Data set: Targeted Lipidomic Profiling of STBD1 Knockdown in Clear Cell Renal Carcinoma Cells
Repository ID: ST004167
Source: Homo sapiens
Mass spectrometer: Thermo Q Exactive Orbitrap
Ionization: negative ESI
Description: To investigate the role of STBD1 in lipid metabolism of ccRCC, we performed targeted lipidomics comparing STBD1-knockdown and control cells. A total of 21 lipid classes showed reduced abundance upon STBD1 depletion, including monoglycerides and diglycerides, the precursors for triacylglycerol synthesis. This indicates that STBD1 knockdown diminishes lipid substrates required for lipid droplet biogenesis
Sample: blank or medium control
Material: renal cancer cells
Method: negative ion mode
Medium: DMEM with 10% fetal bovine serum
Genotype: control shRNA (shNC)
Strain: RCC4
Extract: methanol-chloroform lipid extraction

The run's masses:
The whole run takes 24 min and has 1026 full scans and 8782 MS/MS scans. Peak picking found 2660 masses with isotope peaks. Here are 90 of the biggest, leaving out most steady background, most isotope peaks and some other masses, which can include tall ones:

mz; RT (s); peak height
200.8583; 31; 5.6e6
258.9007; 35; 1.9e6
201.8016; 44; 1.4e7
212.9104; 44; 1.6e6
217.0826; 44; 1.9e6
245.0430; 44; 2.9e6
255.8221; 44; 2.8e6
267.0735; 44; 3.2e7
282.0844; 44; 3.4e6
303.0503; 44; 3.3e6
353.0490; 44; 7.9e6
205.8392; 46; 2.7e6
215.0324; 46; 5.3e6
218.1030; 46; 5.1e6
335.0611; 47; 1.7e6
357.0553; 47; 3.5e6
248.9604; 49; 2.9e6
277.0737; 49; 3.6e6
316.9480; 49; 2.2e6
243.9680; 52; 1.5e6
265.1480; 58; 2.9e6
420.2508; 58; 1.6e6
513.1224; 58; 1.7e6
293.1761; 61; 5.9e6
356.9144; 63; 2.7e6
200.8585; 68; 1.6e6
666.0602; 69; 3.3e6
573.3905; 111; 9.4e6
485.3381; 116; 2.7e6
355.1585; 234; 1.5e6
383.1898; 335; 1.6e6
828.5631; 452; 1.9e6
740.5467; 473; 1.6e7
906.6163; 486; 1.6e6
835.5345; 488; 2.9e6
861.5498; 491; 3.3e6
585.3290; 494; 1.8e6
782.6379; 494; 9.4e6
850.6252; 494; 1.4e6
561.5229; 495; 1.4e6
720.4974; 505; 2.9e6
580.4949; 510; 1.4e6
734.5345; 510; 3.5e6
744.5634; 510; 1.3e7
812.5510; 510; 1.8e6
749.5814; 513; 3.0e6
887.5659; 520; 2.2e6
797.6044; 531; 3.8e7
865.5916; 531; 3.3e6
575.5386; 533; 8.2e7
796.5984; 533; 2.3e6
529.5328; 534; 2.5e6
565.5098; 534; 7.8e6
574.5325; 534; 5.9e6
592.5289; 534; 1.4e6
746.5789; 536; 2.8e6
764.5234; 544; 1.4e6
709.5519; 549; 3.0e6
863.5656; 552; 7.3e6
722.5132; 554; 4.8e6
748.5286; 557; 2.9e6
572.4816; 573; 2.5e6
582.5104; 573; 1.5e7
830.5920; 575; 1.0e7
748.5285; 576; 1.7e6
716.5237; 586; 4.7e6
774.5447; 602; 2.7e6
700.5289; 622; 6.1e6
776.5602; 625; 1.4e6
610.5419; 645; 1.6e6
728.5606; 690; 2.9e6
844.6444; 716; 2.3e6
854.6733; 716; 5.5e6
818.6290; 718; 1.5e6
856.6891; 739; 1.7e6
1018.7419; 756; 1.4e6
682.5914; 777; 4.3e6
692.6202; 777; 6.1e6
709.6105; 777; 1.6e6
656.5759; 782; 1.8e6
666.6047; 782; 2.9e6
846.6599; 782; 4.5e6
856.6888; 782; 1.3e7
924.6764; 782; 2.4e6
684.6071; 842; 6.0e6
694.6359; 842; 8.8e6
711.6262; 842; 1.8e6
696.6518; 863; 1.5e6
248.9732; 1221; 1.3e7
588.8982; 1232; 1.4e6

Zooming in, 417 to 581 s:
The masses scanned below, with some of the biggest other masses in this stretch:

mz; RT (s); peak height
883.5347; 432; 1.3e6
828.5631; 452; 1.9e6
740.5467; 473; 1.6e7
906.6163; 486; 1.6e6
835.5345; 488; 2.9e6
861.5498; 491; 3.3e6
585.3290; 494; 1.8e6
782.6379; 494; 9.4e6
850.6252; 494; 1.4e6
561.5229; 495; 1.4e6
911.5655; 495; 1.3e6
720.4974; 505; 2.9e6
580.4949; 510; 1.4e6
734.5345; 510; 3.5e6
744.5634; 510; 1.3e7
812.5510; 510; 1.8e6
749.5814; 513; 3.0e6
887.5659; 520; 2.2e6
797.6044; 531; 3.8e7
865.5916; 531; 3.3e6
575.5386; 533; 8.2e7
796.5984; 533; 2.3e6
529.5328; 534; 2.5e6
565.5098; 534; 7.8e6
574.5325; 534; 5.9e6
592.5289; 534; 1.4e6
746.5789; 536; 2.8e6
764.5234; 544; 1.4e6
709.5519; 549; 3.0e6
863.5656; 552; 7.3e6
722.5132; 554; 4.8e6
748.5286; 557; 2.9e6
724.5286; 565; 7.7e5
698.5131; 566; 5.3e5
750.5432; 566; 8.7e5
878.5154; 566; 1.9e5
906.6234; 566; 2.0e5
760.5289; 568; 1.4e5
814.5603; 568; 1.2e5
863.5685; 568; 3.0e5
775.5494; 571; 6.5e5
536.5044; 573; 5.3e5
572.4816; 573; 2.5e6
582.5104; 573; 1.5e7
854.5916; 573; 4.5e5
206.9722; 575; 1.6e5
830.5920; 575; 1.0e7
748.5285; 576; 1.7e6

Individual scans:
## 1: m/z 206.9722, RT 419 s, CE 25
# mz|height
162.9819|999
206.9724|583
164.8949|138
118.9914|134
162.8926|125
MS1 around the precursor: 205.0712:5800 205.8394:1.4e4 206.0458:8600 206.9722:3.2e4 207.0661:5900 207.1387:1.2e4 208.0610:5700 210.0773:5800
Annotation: Reads as inorganic or metal-containing ion.

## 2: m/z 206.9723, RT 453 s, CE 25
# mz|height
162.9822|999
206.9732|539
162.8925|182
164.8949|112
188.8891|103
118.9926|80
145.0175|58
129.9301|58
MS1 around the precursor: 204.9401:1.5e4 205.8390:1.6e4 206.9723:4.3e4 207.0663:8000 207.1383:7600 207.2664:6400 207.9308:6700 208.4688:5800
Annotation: Reads as inorganic or metal-containing ion.

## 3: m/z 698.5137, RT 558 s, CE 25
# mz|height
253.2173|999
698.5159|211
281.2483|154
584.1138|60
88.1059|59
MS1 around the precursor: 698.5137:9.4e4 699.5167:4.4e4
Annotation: C39H73NO7P-; most likely C39H74NO7P as [M-H]-. No structure assigned. Class: Glycerophospholipids.

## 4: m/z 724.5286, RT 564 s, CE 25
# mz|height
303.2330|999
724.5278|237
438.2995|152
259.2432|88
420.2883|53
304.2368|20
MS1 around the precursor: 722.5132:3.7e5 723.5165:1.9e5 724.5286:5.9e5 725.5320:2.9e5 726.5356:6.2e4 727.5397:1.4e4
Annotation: Ion formula C41H75NO7P-; adduct and structure open. Class: Glycerophospholipids.

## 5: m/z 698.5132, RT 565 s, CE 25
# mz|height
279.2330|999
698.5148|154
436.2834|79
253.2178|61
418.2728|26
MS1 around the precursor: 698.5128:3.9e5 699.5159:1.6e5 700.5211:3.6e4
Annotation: Peaks explained: 436.2834 C21H43NO6P-, 279.2330 C18H31O2-, 253.2178 C16H29O2-. Ion formula C39H73NO7P-; adduct and structure open. Class: Glycerophospholipids.

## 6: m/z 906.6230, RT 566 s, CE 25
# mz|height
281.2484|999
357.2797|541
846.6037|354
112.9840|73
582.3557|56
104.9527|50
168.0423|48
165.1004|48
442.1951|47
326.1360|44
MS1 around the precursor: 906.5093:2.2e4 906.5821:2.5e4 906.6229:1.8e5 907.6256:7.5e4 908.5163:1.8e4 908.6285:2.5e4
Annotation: Lipid: PC 18:1_24:5 (C50H88NO8P, [M+HCOO]-).

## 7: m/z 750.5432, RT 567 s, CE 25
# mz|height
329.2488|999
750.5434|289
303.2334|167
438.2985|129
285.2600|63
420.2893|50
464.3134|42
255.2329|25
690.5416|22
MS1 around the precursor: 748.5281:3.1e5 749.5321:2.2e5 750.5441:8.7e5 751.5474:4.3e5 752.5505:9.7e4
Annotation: Lipid PE O-38:5 (C43H78NO7P, [M-H]-); chains and positions are not fixed.

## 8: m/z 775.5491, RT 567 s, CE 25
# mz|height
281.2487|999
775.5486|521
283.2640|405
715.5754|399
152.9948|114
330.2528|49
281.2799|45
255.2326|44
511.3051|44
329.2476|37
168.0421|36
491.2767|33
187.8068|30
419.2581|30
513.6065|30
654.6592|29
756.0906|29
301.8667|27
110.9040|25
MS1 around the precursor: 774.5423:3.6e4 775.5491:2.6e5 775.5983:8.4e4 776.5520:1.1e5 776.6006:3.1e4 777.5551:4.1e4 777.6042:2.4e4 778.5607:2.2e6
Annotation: PG 18:0_18:1, C42H81O10P, [M-H]-; phosphatidylglycerol (or its isomer BMP) by its class-specific fragments.

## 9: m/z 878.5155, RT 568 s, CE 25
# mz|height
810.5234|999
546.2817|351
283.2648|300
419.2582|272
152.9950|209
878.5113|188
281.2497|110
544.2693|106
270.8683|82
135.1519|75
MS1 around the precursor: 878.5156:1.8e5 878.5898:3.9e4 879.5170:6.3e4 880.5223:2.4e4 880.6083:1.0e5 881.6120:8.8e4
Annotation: Probably PE 38:5, C43H76NO8P, as [M+CF3COO]-. Another ion of the same compound would help confirm this.

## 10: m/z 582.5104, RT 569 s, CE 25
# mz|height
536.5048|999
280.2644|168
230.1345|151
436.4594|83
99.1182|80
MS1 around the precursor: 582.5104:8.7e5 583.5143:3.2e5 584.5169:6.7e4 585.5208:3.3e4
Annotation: Ion formula C35H68NO5-; adduct and structure open.

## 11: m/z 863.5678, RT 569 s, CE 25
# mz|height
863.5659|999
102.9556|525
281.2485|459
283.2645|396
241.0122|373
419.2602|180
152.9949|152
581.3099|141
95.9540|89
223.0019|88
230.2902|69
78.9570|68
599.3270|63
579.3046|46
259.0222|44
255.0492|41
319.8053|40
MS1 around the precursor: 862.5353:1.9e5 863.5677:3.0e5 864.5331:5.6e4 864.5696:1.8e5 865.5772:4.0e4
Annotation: Fragments: 283.2645 C18H35O2-, 281.2485 C18H33O2-, 241.0122 C6H10O8P-. [M-H]- of PI 18:0_18:1, C45H85O13P (rule-based lipid annotation).

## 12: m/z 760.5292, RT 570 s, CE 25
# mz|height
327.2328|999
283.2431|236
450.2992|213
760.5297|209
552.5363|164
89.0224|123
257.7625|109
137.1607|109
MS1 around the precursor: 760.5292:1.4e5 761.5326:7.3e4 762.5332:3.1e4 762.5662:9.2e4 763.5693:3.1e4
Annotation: Fragment formulas: 552.5363 C35H70NO3-, 450.2992 C22H45NO6P-, 327.2328 C22H31O2-, 283.2431 C21H31-. C44H75NO7P-; most likely C44H76NO7P as [M-H]-. No structure assigned. Class: Glycerophospholipids.

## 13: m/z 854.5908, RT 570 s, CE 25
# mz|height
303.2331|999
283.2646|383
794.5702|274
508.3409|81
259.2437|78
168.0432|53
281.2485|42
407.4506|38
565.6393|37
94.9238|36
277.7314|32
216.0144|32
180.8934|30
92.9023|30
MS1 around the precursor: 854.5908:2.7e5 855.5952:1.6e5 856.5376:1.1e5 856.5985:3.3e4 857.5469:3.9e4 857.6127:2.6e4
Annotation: Lipid: PC 18:0_20:4 (C46H84NO8P, [M+HCOO]-).

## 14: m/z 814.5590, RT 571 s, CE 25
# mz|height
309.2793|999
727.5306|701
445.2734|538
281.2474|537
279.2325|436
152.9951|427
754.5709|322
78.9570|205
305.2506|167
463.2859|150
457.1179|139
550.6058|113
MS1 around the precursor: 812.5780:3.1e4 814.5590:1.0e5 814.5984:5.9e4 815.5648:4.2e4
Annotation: Peaks explained: 309.2793 C20H37O2-, 279.2325 C18H31O2-. Fragments are those of a phosphatidylserine. Mass fits PS 18:1_20:1, C44H82NO10P, as [M-H]-.

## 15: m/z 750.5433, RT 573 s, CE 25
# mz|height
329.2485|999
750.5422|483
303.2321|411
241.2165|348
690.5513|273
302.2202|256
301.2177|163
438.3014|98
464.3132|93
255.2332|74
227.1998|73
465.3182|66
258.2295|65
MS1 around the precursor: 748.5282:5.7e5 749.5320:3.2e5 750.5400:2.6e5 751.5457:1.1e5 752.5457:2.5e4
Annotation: C43H77NO7P-; most likely C43H78NO7P as [M-H]-. No structure assigned.

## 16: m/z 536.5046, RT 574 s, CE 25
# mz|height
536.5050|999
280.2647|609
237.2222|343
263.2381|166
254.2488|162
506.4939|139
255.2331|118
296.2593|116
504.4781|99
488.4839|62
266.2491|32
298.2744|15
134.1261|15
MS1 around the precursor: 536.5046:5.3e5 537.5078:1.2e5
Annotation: Comes out with scan 10, and the two masses fit one molecule, C34H67NO3, as [M+HCOO]- there and [M-H]- here. Lipid Cer 34:1;O2 (C34H67NO3, [M-H]-), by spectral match. Belongs to ceramide.

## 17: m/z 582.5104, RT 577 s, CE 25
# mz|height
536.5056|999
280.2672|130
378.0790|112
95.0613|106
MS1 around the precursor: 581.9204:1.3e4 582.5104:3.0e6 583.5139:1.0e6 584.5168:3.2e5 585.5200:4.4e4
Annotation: Comes out with scan 16, and the two masses fit one molecule, C34H67NO3, as [M-H]- there and [M+HCOO]- here. The ion is then C35H68NO5-.

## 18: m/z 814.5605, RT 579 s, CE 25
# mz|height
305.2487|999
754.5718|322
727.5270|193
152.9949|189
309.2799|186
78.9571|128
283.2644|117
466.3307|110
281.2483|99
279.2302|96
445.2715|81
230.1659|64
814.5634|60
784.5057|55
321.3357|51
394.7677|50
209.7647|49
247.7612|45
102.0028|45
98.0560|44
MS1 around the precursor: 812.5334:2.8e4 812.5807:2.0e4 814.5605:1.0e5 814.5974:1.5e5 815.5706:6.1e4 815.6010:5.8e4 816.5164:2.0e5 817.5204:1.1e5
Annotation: Probably PS 38:2, C44H82NO10P, as [M-H]-. The spectrum may be mixed.

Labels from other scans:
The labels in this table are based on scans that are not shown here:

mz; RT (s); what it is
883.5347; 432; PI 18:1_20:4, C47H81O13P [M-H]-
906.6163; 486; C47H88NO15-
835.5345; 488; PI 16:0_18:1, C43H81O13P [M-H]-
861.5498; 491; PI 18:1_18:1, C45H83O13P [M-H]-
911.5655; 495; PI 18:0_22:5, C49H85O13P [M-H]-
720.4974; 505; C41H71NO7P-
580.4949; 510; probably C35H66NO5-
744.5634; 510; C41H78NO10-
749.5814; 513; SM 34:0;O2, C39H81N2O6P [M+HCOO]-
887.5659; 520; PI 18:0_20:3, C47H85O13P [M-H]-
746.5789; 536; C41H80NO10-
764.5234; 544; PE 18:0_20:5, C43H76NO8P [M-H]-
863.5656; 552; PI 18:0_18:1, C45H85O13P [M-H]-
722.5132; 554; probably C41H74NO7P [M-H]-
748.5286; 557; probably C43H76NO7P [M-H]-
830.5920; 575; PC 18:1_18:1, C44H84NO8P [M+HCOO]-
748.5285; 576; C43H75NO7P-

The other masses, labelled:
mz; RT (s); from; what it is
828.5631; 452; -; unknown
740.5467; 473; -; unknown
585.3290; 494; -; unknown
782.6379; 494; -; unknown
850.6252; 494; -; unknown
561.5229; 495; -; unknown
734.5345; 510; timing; probably [M+Cl]- of the molecule that gives 744.5634 (C40H77NO8)
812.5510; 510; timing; probably [M+HCOO+HCOONa]- of the molecule that gives 744.5634 (C40H77NO8)
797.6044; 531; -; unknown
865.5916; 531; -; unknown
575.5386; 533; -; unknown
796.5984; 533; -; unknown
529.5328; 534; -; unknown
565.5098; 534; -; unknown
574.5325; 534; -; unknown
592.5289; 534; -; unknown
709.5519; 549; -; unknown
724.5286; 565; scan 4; C41H75NO7P-
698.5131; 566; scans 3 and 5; probably C39H74NO7P [M-H]-
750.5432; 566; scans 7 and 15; PE O-38:5, C43H78NO7P [M-H]-
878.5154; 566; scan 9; likely PE 38:5, C43H76NO8P [M+CF3COO]-
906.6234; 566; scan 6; PC 18:1_24:5, C50H88NO8P [M+HCOO]-
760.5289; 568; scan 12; probably C44H76NO7P [M-H]-
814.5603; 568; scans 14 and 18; PS 18:1_20:1, C44H82NO10P [M-H]-
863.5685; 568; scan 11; PI 18:0_18:1, C45H85O13P [M-H]-
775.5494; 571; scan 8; PG 18:0_18:1 or its isomer BMP, C42H81O10P [M-H]-
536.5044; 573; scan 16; putatively Cer 34:1;O2, C34H67NO3 [M-H]-
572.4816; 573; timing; probably [M+Cl]- of the molecule that gives 536.5044 (putatively Cer 34:1;O2)
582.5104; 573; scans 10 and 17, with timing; probably [M+HCOO]- of the molecule that gives 536.5044 (putatively Cer 34:1;O2)
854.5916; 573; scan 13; PC 18:0_20:4, C46H84NO8P [M+HCOO]-
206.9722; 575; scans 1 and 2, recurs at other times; probably an inorganic or metal-containing ion (perhaps background, or a peak's tail)

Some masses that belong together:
- At 510 s, 3 masses probably come from one molecule, C40H77NO8: 744.5634 [M+HCOO]-, 734.5345 [M+Cl]- and 812.5510 [M+HCOO+HCOONa]-.
- At 573 s, 3 masses probably come from one molecule, putatively Cer 34:1;O2 (C34H67NO3): 536.5044 [M-H]-, 582.5104 [M+HCOO]- and 572.4816 [M+Cl]-.